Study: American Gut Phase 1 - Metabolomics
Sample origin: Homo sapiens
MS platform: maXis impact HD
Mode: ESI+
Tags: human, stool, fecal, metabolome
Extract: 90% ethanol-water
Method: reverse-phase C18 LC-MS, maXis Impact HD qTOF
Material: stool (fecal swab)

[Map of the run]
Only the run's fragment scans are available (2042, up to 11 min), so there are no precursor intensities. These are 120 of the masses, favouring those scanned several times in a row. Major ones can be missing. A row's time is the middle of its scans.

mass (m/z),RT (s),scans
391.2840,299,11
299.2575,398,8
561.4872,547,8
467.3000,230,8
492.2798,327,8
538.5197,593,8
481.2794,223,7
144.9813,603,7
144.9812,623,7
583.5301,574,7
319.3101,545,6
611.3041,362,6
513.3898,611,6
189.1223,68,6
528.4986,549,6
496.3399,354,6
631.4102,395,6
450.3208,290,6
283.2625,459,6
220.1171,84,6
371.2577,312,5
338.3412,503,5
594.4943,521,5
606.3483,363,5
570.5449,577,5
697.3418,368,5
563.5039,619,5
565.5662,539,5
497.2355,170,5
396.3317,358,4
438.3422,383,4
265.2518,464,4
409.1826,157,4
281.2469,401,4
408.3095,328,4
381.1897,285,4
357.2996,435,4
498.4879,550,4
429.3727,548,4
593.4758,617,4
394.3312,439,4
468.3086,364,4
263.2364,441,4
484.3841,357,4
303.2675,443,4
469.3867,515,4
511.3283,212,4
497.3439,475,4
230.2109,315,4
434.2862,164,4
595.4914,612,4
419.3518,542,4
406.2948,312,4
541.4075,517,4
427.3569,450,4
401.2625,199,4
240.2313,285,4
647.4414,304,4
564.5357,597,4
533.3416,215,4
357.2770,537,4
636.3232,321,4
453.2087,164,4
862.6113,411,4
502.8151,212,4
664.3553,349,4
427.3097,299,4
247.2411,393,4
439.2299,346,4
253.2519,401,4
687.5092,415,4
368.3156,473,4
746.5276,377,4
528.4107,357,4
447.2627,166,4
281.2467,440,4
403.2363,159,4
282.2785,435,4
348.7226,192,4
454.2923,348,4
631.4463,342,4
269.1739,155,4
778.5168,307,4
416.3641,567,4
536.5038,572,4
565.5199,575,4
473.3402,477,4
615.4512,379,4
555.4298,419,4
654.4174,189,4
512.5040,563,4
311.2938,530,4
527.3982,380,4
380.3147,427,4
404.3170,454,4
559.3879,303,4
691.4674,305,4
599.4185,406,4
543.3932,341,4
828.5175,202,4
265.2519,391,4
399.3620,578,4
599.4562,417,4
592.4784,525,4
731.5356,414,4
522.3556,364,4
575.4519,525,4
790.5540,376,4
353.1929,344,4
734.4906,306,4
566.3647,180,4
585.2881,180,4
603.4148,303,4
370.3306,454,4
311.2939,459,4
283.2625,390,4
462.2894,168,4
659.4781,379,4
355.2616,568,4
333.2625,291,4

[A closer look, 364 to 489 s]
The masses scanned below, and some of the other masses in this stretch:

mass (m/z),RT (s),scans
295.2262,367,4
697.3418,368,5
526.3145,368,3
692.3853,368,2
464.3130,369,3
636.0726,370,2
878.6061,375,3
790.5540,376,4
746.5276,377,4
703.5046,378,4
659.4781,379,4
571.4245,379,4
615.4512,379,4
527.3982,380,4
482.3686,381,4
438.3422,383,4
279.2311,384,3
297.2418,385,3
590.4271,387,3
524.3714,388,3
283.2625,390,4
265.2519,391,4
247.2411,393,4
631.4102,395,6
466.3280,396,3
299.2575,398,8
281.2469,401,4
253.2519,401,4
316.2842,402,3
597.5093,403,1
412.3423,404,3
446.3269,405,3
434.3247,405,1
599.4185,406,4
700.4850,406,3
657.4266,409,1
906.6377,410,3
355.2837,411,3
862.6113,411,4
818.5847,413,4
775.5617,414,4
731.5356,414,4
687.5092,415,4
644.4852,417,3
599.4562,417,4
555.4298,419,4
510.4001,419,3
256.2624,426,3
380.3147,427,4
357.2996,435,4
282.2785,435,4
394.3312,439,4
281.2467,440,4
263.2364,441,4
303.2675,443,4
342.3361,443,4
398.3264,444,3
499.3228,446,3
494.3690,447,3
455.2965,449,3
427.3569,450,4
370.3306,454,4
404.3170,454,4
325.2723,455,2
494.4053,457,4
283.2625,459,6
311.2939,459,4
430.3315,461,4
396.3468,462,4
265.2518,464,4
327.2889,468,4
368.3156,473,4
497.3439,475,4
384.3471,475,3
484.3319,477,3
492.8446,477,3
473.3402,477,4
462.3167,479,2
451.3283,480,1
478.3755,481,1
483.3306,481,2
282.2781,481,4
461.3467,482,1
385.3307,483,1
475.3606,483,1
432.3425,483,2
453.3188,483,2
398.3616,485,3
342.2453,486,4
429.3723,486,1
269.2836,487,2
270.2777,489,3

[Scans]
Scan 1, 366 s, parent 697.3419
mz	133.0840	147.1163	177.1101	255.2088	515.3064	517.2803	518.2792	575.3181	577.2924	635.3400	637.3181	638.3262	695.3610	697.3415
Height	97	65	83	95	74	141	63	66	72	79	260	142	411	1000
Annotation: Mass differences fit C2H4O2 to 637.3181. Small ions: 147.1163 C11H15+. No confident formula. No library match.

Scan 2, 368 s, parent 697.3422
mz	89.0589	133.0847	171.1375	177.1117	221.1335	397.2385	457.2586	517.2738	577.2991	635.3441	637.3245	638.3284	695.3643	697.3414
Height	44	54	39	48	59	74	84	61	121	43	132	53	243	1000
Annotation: Small ions: 171.1375 C10H19O2+, 89.0589 C4H9O2+. Possible markers: 89.0589 (polyethylene glycol unit). No confident formula. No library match.

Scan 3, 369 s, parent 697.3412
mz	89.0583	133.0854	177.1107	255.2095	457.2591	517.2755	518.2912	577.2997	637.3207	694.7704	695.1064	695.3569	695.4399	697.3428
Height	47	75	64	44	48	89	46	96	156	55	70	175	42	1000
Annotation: Mass differences fit C6H12O6 to 517.2755. Small ions: 133.0854 C6H13O3+, 89.0583 C4H9O2+. Possible markers: 133.0854 (polyethylene glycol unit), 89.0583 (polyethylene glycol unit). No confident formula. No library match.

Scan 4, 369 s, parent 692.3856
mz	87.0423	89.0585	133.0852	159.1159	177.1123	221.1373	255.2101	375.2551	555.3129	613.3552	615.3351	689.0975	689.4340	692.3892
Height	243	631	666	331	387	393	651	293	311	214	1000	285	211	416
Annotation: Ion formula probably C33H58NO14+. Estimated probability 0.65.
Peaks:
89.0585: C4H9O2+
133.0852: C6H13O3+
159.1159: C12H15+
221.1373: C10H21O5+
255.2101: C19H27+
375.2551: C26H33NO+•
555.3129: C29H47O10+
613.3552: C32H53O11+ (loss of CH5NO3)
615.3351: C31H51O12+ (loss of C2H7NO2)

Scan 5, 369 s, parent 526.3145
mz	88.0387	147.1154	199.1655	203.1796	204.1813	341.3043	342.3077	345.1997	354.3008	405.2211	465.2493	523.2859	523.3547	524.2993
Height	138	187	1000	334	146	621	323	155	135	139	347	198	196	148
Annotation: Ion formula C24H49NO9P+; adduct and structure open. A better scan would help confirm this.

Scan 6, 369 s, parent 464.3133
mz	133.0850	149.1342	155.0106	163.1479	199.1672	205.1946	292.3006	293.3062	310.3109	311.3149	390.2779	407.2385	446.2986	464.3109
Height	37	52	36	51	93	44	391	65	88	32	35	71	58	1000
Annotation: Likely formula C23H46NO6P ([M+H]+, ion C23H47NO6P+).

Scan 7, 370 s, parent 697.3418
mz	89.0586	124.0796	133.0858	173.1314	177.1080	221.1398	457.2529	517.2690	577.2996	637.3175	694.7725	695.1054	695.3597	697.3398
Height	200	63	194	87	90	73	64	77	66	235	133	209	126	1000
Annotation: Ion formula probably C33H54NaO14+. A better scan would help confirm this.

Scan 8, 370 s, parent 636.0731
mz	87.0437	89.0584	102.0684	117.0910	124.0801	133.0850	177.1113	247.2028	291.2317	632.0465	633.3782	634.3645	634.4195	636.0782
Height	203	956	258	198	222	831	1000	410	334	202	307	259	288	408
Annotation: Small ions: 117.0910 C6H13O2+, 89.0584 C4H9O2+, 87.0437 C4H7O2+. Possible markers: 89.0584 (polyethylene glycol unit). No confident formula. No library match.

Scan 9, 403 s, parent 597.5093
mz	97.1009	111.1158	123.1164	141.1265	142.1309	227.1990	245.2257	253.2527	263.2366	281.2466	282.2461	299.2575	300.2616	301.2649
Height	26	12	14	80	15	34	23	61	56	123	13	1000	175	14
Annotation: Ion formula C36H69O6+; adduct and structure open. Estimated probability 1.00. Class: Fatty Acyls.
Peaks:
141.1265: C9H17O+
263.2366: C18H31O+
281.2466: C18H33O2+
299.2575: C18H35O3+

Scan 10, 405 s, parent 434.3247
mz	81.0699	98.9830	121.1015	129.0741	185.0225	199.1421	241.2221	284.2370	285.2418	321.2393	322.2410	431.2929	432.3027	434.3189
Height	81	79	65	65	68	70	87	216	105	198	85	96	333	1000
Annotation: Ion formula probably C24H45NNaO4+. Another ion of the same compound would help confirm this.

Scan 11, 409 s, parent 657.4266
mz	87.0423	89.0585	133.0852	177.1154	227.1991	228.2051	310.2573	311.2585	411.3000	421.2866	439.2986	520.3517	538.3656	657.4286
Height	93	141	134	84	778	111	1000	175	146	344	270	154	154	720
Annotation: Small ions: 133.0852 C6H13O3+, 89.0585 C4H9O2+. No confident formula. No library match.

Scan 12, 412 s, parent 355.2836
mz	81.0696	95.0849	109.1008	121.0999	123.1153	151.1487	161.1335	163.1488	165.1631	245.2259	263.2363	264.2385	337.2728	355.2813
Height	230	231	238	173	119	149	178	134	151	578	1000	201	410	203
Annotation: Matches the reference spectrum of MG 18:2: C21H38O4, ion [M+H]+. Double-bond position and branching are not determined. (monoacylglycerol).
Peaks:
81.0696: C6H9+
95.0849: C7H11+
109.1008: C8H13+
121.0999: C9H13+
123.1153: C9H15+
165.1631: C12H21+
245.2259: C18H29+
263.2363: C18H31O+ (loss of C3H8O3)
337.2728: C21H37O3+ (loss of H2O)
355.2813: C21H39O4+ (precursor)

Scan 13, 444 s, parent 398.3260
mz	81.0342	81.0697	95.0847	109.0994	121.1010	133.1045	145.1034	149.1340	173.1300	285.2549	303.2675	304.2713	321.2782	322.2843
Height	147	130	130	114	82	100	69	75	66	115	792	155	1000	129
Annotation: Likely formula C23H40O4 ([M+NH4]+, ion C23H44NO4+). Estimated probability 0.96.
Peaks:
81.0697: C6H9+
95.0847: C7H11+
121.1010: C9H13+
285.2549: C21H33+
303.2675: C21H35O+
321.2782: C21H37O2+ (loss of C2H7NO2)

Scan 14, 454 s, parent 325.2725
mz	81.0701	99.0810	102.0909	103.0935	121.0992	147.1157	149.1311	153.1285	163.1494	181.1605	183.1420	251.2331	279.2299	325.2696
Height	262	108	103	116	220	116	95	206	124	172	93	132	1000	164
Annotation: Ion formula C20H37O3+; adduct and structure open. Estimated probability 0.96.
Peaks:
81.0701: C6H9+
147.1157: C11H15+
149.1311: C11H17+
279.2299: C18H31O2+ (loss of C2H6O)
325.2696: C20H37O3+ (precursor)

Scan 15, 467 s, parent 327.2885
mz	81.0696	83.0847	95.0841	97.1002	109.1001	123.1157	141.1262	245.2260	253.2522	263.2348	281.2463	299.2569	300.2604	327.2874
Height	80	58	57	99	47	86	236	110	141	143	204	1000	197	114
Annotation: Likely formula C20H38O3 ([M+H]+, ion C20H39O3+). Estimated probability 0.99. Class: Fatty Acyls.
Peaks:
81.0696: C6H9+
83.0847: C6H11+
95.0841: C7H11+
97.1002: C7H13+
109.1001: C8H13+
123.1157: C9H15+
141.1262: C9H17O+
245.2260: C18H29+
253.2522: C17H33O+ (loss of C3H6O2)
263.2348: C18H31O+
281.2463: C18H33O2+ (loss of C2H6O)
299.2569: C18H35O3+ (loss of C2H4)
327.2874: C20H39O3+ (precursor)
Candidates for C20H38O3 [M+H]+, with the chance of each:
ethyl 10-oxooctadecanoate, CCCCCCCCC(=O)CCCCCCCCC(=O)OCC 0.25
other 0.75

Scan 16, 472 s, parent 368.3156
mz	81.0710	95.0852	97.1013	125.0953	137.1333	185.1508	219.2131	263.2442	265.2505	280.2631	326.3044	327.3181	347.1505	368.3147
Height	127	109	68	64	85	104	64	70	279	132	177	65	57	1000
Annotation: Ion formula probably C22H42NO3+.

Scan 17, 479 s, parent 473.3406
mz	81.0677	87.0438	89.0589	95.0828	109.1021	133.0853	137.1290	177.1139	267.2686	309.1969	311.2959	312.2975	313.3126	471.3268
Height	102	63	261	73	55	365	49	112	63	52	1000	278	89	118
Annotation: Ion formula probably C31H46NaO2+. A better scan would help confirm this.

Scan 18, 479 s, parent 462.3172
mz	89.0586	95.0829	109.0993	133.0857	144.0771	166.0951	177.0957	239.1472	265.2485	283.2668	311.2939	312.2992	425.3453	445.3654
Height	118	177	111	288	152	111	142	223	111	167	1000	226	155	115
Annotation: Small ions: 133.0857 C6H13O3+, 89.0586 C4H9O2+. Possible markers: 133.0857 (polyethylene glycol unit). No confident formula. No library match.

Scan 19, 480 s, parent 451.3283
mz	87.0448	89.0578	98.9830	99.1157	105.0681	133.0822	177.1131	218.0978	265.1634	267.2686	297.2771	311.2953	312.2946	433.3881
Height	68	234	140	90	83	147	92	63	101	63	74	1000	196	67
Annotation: Small ions: 99.1157 C7H15+. No confident formula. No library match.

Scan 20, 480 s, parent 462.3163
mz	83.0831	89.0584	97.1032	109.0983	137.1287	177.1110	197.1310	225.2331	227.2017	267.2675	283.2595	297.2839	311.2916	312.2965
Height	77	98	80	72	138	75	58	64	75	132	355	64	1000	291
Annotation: Small ions: 89.0584 C4H9O2+. Ranked ion formulas (unconfirmed): C22H44N3O7+ 0.09. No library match.

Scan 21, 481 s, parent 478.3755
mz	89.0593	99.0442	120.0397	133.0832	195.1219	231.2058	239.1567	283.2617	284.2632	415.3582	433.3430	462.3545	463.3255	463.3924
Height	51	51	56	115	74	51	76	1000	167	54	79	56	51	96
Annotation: Small ions: 99.0442 C5H7O2+, 89.0593 C4H9O2+. No confident formula. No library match.

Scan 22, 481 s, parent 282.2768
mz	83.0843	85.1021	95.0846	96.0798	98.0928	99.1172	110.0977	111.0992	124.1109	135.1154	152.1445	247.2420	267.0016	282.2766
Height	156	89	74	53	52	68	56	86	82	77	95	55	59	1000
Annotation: Ion formula probably C18H36NO+. A better scan would help confirm this.

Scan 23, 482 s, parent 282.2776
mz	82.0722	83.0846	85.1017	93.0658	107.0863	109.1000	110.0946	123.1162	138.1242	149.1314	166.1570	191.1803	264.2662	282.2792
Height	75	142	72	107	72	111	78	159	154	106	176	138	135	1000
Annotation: Mass differences fit H2O to 264.2662. Small ions: 123.1162 C9H15+, 109.1000 C8H13+, 83.0846 C6H11+. No confident formula. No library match.

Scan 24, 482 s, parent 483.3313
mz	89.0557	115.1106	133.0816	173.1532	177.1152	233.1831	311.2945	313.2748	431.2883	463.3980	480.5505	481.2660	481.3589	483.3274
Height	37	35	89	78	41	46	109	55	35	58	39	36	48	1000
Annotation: Ion formula probably C25H48NaO7+. Another ion of the same compound would help confirm this.

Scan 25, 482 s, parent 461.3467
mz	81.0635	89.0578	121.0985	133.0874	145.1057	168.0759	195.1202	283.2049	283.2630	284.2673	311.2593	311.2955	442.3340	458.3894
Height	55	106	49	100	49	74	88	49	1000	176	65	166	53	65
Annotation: Ion formula probably C25H49O7+.

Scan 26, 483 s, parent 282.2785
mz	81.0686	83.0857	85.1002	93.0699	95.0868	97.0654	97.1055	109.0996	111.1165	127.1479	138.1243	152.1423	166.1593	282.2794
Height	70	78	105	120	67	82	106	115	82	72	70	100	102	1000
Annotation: Small ions: 152.1423 C10H18N+, 127.1479 C9H19+, 111.1165 C8H15+, 85.1002 C6H13+, 83.0857 C6H11+, 81.0686 C6H9+. No confident formula. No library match.

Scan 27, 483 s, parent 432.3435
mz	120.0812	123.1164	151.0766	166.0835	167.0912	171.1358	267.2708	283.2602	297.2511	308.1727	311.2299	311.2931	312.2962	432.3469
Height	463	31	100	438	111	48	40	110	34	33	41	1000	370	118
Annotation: Ion formula probably C25H47NNaO3+. Another ion of the same compound would help confirm this. Estimated probability 0.72.
Peaks:
166.0835: C7H13NNaO2+
283.2602: C18H35O2+
311.2931: C20H39O2+
432.3469: C25H47NNaO3+ (precursor)

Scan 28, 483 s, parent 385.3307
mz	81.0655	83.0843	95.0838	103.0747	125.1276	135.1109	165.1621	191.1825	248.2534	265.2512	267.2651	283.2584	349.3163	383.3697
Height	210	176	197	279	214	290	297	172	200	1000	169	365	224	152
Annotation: Ion formula probably C23H45O4+. Much of the strong signal is not assigned to this ion.

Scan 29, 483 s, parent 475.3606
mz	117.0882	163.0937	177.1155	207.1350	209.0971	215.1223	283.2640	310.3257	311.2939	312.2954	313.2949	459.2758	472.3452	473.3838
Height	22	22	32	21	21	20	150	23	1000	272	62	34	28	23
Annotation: Ion formula probably C26H51O7+. A better scan would help confirm this. Estimated probability 0.89.
Peaks:
311.2939: C20H39O2+

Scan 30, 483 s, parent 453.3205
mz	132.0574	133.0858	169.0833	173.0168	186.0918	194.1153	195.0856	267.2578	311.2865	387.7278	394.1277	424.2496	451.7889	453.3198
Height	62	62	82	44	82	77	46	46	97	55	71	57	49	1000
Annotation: Ion formula probably C26H45O6+. A better scan would help confirm this.

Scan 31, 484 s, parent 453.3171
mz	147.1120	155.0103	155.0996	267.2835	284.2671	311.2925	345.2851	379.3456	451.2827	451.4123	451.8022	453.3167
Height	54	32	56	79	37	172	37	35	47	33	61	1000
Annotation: Ion formula probably C24H46NaO6+. Another ion of the same compound would help confirm this.

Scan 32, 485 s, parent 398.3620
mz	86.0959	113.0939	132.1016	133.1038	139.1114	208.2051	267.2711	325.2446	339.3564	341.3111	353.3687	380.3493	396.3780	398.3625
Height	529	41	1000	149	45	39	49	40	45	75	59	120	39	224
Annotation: Likely formula C24H47NO3 ([M+H]+, ion C24H48NO3+). A better scan would help confirm this. Estimated probability 0.92.
Peaks:
86.0959: C5H12N+
132.1016: C6H14NO2+
139.1114: C9H15O+
380.3493: C24H46NO2+ (loss of H2O)
398.3625: C24H48NO3+ (precursor)
Candidates for C24H47NO3 [M+H]+, with the chance of each:
4-methyl-2-(octadecanoylamino)pentanoic acid, CCCCCCCCCCCCCCCCCC(=O)NC(CC(C)C)C(=O)O 0.28
2-(octadecanoylamino)hexanoic acid, CCCCCCCCCCCCCCCCCC(=O)NC(CCCC)C(=O)O 0.16
other 0.56

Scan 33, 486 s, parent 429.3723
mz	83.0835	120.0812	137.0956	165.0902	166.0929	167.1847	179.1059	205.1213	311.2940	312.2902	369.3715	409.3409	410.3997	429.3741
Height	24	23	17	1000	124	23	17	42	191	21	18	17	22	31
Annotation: Likely formula C29H48O2 ([M+H]+, ion C29H49O2+). Estimated probability 0.80.
Peaks:
165.0902: C10H13O2+
205.1213: C13H17O2+
311.2940: C20H39O2+
429.3741: C29H49O2+ (precursor)
Candidates for C29H48O2 [M+H]+, with the chance of each:
Cc1c(C)c2c(c(C)c1O)CCC(C)(C=CCC(C)CCCC(C)CCCC(C)C)O2 0.19
Cc1c(C)c2c(c(C)c1O)CCC(C)(CCCC(C)CCCC(C)CCC1CC1C)O2 0.05
C=C(C)C(CCC(C)CCCC(C)C)CCC1(C)CCc2c(C)c(O)c(C)c(C)c2O1 0.04
CCCCCCCCCCCCCC=CCC1(C)CCc2c(C)c(O)c(C)c(C)c2O1 0.03
other 0.69

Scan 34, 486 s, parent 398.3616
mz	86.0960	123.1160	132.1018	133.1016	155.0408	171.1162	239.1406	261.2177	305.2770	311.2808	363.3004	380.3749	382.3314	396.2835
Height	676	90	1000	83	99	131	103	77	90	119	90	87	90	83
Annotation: Tentatively 4-methyl-2-(octadecanoylamino)pentanoic acid, CCCCCCCCCCCCCCCCCC(=O)NC(CC(C)C)C(=O)O or a related isomer (C24H47NO3, [M+H]+). Estimated probability 0.58. Class: Carboxylic acids and derivatives.
Peaks:
86.0960: C5H12N+
123.1160: C9H15+
132.1018: C6H14NO2+
171.1162: C13H15+
Candidates for C24H47NO3 [M+H]+, with the chance of each:
4-methyl-2-(octadecanoylamino)pentanoic acid, CCCCCCCCCCCCCCCCCC(=O)NC(CC(C)C)C(=O)O 0.42
2-(octadecanoylamino)hexanoic acid, CCCCCCCCCCCCCCCCCC(=O)NC(CCCC)C(=O)O 0.14
other 0.44

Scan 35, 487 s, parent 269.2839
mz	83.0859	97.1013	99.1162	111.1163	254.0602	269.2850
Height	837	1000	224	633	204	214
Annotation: Probably FOH 18:1, C18H36O, as [M+H]+. Estimated probability 0.81.
Peaks:
83.0859: C6H11+
97.1013: C7H13+
99.1162: C7H15+
111.1163: C8H15+
269.2850: C18H37O+ (precursor)

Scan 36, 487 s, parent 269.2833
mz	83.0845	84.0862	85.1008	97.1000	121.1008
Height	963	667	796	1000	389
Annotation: Tentatively the lipid FOH 18:1 (C18H36O, [M+H]+). Estimated probability 0.51.
Peaks:
83.0845: C6H11+
85.1008: C6H13+
97.1000: C7H13+

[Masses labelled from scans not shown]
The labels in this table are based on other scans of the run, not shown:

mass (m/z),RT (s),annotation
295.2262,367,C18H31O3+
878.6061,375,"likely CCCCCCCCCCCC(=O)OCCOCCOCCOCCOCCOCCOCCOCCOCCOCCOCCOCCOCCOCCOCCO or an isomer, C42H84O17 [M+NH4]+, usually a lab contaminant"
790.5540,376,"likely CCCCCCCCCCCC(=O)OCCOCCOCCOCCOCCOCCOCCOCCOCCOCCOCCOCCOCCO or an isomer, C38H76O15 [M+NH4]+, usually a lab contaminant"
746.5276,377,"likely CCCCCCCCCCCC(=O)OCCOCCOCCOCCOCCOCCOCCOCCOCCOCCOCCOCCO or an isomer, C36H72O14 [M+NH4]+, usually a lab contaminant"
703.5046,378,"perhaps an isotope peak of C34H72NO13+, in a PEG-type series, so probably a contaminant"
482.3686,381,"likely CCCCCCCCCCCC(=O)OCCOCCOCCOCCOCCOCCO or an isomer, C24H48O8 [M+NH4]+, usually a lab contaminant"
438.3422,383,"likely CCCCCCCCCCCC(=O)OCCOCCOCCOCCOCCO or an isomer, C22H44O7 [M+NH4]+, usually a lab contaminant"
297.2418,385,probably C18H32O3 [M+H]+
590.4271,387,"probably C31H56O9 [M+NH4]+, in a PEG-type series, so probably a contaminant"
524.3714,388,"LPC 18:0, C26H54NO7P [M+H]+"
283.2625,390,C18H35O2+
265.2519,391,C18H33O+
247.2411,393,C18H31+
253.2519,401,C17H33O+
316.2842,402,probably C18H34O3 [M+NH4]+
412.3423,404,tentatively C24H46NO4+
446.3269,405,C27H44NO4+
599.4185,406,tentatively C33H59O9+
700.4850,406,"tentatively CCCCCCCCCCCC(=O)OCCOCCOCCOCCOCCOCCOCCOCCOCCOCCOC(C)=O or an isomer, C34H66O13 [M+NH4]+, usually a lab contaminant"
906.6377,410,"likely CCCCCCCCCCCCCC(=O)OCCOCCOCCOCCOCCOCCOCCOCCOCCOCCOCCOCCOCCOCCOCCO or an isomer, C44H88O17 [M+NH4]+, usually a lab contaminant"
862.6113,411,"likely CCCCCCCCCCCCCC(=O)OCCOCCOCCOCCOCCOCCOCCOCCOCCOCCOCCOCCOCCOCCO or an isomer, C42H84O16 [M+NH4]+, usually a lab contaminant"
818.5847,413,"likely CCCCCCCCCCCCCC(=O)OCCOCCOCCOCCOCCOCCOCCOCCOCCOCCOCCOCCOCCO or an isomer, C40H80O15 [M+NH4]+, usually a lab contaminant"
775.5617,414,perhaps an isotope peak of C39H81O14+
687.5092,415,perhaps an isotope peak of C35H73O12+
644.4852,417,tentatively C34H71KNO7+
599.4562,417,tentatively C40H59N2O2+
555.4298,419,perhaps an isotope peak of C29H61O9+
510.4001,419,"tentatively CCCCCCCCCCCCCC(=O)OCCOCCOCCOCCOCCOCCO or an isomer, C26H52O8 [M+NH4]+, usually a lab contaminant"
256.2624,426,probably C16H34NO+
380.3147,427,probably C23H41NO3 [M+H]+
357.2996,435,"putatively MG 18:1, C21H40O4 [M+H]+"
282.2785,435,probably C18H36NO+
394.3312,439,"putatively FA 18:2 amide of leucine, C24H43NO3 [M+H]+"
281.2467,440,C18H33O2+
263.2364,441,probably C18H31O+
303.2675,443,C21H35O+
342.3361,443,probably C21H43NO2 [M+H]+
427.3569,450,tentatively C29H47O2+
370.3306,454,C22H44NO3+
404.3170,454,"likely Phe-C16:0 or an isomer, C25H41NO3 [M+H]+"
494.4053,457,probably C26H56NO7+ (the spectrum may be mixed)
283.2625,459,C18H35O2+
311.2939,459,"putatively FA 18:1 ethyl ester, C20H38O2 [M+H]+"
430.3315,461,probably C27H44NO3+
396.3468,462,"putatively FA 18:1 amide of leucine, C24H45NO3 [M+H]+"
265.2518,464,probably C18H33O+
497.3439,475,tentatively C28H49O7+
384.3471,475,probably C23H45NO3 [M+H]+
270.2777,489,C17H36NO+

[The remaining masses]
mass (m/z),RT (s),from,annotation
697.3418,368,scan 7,tentatively C33H54NaO14+
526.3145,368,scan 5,probably C24H49NO9P+
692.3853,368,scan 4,tentatively C33H58NO14+
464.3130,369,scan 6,probably C23H46NO6P [M+H]+
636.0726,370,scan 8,unknown
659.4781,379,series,"probably a PEG-type polymer or detergent, one of a series 44.026 Da apart in neutral mass"
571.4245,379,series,"probably a PEG-type polymer or detergent, one of a series 44.026 Da apart in neutral mass"
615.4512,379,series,"probably a PEG-type polymer or detergent, one of a series 44.026 Da apart in neutral mass"
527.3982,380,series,"probably a PEG-type polymer or detergent, one of a series 44.026 Da apart in neutral mass"
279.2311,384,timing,probably [M+H-H2O]+ of the molecule that gives 297.2418 (C18H32O3)
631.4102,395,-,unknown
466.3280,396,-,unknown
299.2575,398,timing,probably [M+H]+ of the molecule that gives 316.2842 (C18H34O3)
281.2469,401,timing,probably [M+H-H2O]+ of the molecule that gives 316.2842 (C18H34O3)
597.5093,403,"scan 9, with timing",probably [2M+H]+ of the molecule that gives 316.2842 (C18H34O3)
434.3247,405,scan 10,tentatively C24H45NNaO4+
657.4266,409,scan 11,unknown
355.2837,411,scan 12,"putatively MG 18:2, C21H38O4 [M+H]+"
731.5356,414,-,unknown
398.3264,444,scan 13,probably C23H40O4 [M+NH4]+
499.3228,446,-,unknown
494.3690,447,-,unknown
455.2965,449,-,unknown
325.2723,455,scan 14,C20H37O3+
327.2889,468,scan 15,probably C20H38O3 [M+H]+
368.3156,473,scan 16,tentatively C22H42NO3+
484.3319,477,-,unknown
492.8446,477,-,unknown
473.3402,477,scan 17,tentatively C31H46NaO2+
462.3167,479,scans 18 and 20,unknown
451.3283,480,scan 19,unknown
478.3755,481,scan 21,unknown
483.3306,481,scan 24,tentatively C25H48NaO7+
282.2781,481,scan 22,tentatively C18H36NO+
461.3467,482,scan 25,tentatively C25H49O7+
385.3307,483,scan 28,tentatively C23H45O4+ (the spectrum may be mixed)
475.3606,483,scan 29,tentatively C26H51O7+
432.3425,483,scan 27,tentatively C25H47NNaO3+
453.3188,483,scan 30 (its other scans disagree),tentatively C26H45O6+
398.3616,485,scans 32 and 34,"tentatively 4-methyl-2-(octadecanoylamino)pentanoic acid or an isomer, C24H47NO3 [M+H]+"
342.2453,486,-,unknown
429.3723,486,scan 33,probably C29H48O2 [M+H]+
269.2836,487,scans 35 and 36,"likely FOH 18:1, C18H36O [M+H]+"

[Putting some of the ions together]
- At 385 s, 2 masses probably come from one molecule, C18H32O3: 297.2418 [M+H]+ and 279.2311 [M+H-H2O]+.
- At 402 s, 4 masses probably come from one molecule, C18H34O3: 316.2842 [M+NH4]+, 299.2575 [M+H]+, 281.2469 [M+H-H2O]+ and 597.5093 [2M+H]+.